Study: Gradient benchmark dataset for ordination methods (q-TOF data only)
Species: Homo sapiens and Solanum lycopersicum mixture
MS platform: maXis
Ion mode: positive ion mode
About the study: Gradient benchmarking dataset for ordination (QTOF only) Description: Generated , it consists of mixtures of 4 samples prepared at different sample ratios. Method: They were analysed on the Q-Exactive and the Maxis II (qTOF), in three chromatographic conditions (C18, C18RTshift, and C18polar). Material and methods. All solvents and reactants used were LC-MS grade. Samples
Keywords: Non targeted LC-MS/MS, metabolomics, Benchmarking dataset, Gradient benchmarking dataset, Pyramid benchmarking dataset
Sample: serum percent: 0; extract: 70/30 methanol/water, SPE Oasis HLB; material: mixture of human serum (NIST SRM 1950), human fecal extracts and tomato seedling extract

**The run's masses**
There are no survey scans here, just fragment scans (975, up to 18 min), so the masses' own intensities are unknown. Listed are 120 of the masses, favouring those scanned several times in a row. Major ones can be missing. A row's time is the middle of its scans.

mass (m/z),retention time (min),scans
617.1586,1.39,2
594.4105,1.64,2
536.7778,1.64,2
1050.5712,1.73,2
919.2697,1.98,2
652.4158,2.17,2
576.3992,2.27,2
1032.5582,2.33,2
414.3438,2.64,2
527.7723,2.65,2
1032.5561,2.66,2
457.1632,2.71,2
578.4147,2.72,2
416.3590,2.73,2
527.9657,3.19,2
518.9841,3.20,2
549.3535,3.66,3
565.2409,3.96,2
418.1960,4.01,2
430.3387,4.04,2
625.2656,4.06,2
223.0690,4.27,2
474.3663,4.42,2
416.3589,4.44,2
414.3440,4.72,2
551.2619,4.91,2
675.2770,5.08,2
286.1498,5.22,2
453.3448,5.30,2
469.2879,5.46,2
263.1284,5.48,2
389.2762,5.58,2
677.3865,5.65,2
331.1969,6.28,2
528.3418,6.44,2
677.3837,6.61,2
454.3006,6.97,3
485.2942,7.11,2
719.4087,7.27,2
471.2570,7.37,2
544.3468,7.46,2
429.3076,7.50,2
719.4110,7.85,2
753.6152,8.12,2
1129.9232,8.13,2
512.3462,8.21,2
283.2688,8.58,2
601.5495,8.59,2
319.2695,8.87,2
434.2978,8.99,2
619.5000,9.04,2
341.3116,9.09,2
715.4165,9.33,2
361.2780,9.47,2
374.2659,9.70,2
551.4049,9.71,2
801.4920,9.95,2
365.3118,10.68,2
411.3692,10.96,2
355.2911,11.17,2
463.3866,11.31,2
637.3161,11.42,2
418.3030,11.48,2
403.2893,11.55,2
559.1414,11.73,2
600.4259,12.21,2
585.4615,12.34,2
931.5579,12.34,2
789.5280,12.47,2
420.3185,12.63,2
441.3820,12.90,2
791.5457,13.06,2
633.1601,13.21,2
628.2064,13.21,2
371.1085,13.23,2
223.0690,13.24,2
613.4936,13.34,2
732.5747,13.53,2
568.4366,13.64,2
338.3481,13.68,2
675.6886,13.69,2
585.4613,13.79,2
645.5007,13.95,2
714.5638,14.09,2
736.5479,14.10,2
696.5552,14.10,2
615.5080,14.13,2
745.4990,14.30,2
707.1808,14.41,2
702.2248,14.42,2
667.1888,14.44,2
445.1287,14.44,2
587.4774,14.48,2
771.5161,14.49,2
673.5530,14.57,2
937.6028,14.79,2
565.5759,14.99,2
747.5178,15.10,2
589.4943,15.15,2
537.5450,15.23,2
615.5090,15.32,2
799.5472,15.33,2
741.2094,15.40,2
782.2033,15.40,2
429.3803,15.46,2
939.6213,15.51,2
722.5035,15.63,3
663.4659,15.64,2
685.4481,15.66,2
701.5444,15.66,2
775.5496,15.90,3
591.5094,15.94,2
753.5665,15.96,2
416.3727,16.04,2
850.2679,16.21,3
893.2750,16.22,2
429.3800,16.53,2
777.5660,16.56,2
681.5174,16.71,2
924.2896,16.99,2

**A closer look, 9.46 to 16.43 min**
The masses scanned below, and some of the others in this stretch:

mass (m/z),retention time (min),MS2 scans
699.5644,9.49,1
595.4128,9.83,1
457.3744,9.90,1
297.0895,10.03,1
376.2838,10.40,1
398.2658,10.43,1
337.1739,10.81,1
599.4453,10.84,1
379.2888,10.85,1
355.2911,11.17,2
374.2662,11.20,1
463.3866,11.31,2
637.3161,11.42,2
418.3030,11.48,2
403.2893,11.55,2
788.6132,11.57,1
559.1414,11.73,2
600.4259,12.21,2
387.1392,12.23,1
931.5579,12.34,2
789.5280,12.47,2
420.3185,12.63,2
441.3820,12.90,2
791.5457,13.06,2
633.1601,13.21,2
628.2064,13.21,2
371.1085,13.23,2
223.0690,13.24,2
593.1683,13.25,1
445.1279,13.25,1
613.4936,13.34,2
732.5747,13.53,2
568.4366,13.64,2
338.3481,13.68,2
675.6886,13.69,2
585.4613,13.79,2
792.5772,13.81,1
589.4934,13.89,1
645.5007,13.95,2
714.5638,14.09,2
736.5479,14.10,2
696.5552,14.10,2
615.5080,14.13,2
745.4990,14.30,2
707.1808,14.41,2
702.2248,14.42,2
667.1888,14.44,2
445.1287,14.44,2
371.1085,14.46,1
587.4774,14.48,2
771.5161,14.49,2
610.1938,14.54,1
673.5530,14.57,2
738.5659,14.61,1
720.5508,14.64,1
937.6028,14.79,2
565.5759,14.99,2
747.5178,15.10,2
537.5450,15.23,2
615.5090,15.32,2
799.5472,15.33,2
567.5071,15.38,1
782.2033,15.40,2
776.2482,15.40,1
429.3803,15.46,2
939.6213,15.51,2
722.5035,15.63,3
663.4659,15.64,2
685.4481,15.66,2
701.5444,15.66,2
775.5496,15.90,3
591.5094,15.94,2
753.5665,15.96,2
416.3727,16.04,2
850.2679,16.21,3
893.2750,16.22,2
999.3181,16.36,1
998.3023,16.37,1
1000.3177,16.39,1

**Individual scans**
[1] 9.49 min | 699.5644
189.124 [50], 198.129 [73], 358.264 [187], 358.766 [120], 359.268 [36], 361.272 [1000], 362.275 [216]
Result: Best ion formula, uncertain: C42H76NaO6+.
Assigned peaks:
- m/z 189.124 C11H18NaO+

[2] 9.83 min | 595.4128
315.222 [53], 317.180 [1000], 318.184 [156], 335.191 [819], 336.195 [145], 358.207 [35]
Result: Best ion formula, uncertain: C36H60KO4+. This ion alone may not settle the call. Some main peaks are unassigned, so the spectrum may be mixed.

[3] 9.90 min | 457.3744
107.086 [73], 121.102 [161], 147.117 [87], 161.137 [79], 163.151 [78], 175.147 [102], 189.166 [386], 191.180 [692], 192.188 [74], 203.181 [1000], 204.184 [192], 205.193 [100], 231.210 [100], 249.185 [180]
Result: [M+H]+ of C30H48O3; a weak lead is Oleanolic acid, CC1(C)CCC2(C(=O)O)CCC3(C)C(=CCC4C5(C)CCC(O)C(C)(C)C5CCC43C)C2C1 or something close to it.
Assigned peaks:
- m/z 249.185 C16H25O2+
- m/z 231.210 C17H27+
- m/z 205.193 C15H25+
- m/z 203.181 C15H23+
- m/z 191.180 C14H23+
- m/z 175.147 C13H19+
- m/z 147.117 C11H15+
- m/z 121.102 C9H13+
- m/z 107.086 C8H11+
Candidates for C30H48O3 [M+H]+, with the chance of each:
- Oleanolic acid, CC1(C)CCC2(C(=O)O)CCC3(C)C(=CCC4C5(C)CCC(O)C(C)(C)C5CCC43C)C2C1 (11%)
- Ursolic acid, CC1CCC2(C(=O)O)CCC3(C)C(=CCC4C5(C)CCC(O)C(C)(C)C5CCC43C)C2C1C (11%)
- Katonic acid, CC1(C(=O)O)CCC2(C)CCC3(C)C(=CCC4C5(C)CCC(O)C(C)(C)C5CCC43C)C2C1 (7%)
- Ursolic acid (Malol), CC1CC(C(=O)O)C2CCC3(C)C(=CCC4C5(C)CCC(O)C(C)(C)C5CCC43C)C2C1C (5%)
- Oleanolic Acid (Caryophyllin), CC1(C)CC(C(=O)O)C2CCC3(C)C(=CCC4C5(C)CCC(O)C(C)(C)C5CCC43C)C2C1 (5%)
- other (61%)

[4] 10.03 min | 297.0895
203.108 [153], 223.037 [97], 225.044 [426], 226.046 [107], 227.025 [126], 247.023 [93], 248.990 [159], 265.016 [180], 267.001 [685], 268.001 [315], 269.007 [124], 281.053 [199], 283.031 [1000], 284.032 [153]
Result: Reads as siloxane background ion.

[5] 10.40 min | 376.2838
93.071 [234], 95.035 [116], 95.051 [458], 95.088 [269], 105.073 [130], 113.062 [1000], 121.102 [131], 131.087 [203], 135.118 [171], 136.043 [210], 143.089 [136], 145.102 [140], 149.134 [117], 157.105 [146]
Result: Best ion formula, uncertain: C23H38NO3+. Some main peaks are unassigned, so the spectrum may be mixed.

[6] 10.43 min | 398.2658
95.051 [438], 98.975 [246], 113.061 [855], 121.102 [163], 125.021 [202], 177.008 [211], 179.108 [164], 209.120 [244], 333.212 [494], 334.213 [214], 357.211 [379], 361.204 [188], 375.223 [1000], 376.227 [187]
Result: Best ion formula, uncertain: C23H37NNaO3+. This ion alone may not settle the call. Some main peaks are unassigned, so the spectrum may be mixed.

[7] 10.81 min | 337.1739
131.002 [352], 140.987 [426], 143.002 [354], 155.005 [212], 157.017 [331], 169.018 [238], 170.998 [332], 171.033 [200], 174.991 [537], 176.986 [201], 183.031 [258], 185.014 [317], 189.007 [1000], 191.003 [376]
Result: Reads as metal adduct ion. This scan alone may not settle the call.

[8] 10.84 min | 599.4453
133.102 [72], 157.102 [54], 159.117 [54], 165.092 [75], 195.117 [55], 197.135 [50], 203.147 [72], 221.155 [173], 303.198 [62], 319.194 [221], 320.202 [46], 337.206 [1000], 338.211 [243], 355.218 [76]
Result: The ion is C36H64KO4+. This ion alone may not settle the call. Some main peaks are unassigned, so the spectrum may be mixed.

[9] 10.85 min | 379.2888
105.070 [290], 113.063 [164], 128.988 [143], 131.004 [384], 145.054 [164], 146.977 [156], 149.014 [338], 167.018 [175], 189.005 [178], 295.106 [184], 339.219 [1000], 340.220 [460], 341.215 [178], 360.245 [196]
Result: Best ion formula, uncertain: C23H39O4+. This scan alone may not settle the call.

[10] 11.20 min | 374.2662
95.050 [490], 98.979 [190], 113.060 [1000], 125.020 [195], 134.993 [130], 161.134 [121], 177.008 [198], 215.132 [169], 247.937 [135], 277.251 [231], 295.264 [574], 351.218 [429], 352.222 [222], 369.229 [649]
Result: Best ion formula, uncertain: C23H36NO3+. This ion alone may not settle the call.

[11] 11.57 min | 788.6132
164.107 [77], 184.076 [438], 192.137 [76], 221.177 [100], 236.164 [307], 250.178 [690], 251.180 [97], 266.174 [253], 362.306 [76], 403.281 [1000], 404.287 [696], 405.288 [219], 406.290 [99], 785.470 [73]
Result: Tentatively the lipid PC 36:1 (C44H86NO8P, [M+H]+). This scan alone may not settle the call.
Assigned peaks:
- m/z 362.306 C23H40NO2+
- m/z 266.174 C15H24NO3+
- m/z 250.178 C15H24NO2+
- m/z 236.164 C14H22NO2+
- m/z 192.137 C12H18NO+
- m/z 184.076 C12H10NO+
- m/z 164.107 C10H14NO+

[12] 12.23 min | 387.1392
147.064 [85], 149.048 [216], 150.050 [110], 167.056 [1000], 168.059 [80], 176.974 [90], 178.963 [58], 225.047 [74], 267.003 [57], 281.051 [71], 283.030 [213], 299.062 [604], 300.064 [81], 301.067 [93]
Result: Reads as siloxane background ion.

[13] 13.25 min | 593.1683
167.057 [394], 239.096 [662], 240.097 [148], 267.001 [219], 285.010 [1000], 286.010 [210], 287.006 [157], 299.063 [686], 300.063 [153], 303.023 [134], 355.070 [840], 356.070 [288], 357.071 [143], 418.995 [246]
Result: Reads as siloxane background ion.

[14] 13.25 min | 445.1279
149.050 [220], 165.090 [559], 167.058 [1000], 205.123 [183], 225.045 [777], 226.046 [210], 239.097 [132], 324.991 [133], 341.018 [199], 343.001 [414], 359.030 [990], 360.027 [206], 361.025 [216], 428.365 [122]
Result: Reads as siloxane background ion.

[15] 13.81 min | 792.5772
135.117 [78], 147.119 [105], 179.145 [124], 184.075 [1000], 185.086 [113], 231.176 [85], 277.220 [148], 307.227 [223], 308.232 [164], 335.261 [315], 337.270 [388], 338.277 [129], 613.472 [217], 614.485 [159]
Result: Best ion formula, uncertain: C42H83NO10P+.
Assigned peaks:
- m/z 614.485 C35H69NO5P+
- m/z 337.270 C21H37O3+
- m/z 308.232 C15H35NO3P+
- m/z 307.227 C19H31O3+
- m/z 231.176 C16H23O+
- m/z 179.145 C12H19O+
- m/z 135.117 C10H15+

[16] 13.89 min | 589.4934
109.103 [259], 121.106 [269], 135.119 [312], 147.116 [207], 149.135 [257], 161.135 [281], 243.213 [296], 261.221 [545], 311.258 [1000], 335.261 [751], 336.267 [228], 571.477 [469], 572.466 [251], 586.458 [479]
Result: Best ion formula, uncertain: C36H65N2O4+.
Assigned peaks:
- m/z 572.466 C36H62NO4+
- m/z 571.477 C36H63N2O3+
- m/z 335.261 C21H35O3+
- m/z 311.258 C19H35O3+
- m/z 261.221 C18H29O+
- m/z 243.213 C18H27+
- m/z 147.116 C11H15+
- m/z 109.103 C8H13+

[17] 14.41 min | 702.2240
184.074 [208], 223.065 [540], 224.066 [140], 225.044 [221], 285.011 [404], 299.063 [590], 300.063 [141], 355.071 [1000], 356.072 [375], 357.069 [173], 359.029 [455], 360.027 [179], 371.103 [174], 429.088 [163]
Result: Reads as siloxane background ion.

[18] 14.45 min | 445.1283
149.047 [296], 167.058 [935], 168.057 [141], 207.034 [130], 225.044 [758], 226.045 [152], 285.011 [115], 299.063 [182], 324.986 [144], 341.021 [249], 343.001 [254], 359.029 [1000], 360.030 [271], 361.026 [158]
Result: Reads as siloxane background ion.

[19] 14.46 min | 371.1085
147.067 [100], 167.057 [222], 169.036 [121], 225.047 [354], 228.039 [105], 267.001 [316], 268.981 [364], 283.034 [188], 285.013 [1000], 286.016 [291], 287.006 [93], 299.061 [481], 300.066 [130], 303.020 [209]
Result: Reads as siloxane background ion.

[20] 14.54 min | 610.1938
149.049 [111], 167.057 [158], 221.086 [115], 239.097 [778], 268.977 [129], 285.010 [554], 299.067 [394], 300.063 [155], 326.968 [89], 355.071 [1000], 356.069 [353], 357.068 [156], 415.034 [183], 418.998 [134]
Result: Reads as siloxane background ion. This scan alone may not settle the call.

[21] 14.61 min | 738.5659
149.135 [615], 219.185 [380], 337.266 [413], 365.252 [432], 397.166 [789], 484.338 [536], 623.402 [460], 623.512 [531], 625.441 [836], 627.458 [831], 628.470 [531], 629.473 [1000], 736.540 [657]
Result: Best ion formula, uncertain: C39H81NO9P+. This ion alone may not settle the call.
Assigned peaks:
- m/z 629.473 C32H70O9P+
- m/z 627.458 C32H68O9P+
- m/z 625.441 C32H66O9P+
- m/z 484.338 C23H51NO7P+

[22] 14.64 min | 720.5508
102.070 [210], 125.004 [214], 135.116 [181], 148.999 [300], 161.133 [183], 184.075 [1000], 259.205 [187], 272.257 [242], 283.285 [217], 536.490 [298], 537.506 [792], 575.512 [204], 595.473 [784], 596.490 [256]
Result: Probably PC 31:0, C39H78NO8P, as [M+H]+.
Assigned peaks:
- m/z 595.473 C32H68O7P+
- m/z 575.512 C34H72O4P+
- m/z 537.506 C38H65O+
- m/z 272.257 C16H34NO2+
- m/z 259.205 C18H27O+
- m/z 161.133 C12H17+
- m/z 148.999 C4H6O4P+
- m/z 135.116 C10H15+

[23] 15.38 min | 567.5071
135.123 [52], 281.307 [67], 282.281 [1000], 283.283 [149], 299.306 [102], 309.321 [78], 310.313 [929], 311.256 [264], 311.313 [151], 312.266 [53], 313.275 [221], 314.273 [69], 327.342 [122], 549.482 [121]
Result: The ion is C35H67O5+. Some main peaks are unassigned, so the spectrum may be mixed.

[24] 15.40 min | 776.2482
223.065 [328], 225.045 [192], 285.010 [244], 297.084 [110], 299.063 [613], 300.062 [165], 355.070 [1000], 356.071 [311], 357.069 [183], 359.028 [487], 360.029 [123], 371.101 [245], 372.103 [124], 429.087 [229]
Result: Reads as siloxane background ion.

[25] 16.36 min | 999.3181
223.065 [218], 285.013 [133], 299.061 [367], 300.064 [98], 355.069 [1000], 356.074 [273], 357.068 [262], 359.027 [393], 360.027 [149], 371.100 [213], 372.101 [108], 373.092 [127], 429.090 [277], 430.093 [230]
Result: Reads as siloxane background ion.

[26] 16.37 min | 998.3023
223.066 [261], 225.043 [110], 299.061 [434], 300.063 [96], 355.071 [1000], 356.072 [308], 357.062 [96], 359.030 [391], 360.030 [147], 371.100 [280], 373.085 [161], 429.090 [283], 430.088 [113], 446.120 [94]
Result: Reads as siloxane background ion.

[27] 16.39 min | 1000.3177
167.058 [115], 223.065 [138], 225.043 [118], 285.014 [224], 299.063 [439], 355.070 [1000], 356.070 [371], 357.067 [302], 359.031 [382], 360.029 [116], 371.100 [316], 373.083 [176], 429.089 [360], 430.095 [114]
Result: Reads as siloxane background ion.

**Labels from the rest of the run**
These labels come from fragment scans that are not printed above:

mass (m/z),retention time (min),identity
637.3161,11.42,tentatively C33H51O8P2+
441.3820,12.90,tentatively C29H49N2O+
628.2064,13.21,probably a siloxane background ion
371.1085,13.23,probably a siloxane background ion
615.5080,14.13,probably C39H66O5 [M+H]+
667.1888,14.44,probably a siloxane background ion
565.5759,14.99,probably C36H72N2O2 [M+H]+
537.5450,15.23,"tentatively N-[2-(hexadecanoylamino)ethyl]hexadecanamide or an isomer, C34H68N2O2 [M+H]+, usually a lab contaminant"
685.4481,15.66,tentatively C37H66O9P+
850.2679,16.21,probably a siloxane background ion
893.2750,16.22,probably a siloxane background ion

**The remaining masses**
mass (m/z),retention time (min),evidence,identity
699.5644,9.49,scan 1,tentatively C42H76NaO6+
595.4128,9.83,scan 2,tentatively C36H60KO4+ (the spectrum may be mixed)
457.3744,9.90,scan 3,"tentatively Oleanolic acid or an isomer, C30H48O3 [M+H]+"
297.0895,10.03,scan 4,probably a siloxane background ion
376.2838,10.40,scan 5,tentatively C23H38NO3+ (the spectrum may be mixed)
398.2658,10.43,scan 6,tentatively C23H37NNaO3+ (the spectrum may be mixed)
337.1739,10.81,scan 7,probably a metal adduct ion
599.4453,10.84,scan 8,probably C36H64KO4+ (the spectrum may be mixed)
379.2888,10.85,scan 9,tentatively C23H39O4+
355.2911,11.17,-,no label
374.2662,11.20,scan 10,tentatively C23H36NO3+
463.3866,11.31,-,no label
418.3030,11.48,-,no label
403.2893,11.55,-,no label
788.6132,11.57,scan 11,"tentatively PC 36:1, C44H86NO8P [M+H]+"
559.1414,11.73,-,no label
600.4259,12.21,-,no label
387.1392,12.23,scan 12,probably a siloxane background ion
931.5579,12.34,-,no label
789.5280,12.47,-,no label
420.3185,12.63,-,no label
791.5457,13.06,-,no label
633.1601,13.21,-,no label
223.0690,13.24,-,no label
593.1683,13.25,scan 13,probably a siloxane background ion
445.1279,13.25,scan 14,probably a siloxane background ion
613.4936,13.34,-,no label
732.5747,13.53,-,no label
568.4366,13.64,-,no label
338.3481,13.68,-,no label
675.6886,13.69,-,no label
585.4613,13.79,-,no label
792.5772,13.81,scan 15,tentatively C42H83NO10P+
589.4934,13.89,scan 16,tentatively C36H65N2O4+
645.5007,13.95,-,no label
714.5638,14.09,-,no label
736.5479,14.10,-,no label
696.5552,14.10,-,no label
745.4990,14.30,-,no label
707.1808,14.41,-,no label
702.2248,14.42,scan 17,probably a siloxane background ion
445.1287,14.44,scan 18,probably a siloxane background ion
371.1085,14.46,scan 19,probably a siloxane background ion
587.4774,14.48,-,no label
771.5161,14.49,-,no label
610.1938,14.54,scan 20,probably a siloxane background ion
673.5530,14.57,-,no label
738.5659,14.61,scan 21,tentatively C39H81NO9P+
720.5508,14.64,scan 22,"likely PC 31:0, C39H78NO8P [M+H]+"
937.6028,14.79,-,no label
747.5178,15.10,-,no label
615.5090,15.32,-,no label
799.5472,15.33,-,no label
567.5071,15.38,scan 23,probably C35H67O5+ (the spectrum may be mixed)
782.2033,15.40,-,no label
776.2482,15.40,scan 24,probably a siloxane background ion
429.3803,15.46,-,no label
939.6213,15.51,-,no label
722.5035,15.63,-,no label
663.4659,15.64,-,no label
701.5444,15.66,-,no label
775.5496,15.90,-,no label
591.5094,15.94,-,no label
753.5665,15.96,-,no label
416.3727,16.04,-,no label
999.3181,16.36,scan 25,probably a siloxane background ion
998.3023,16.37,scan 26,probably a siloxane background ion
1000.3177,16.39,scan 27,probably a siloxane background ion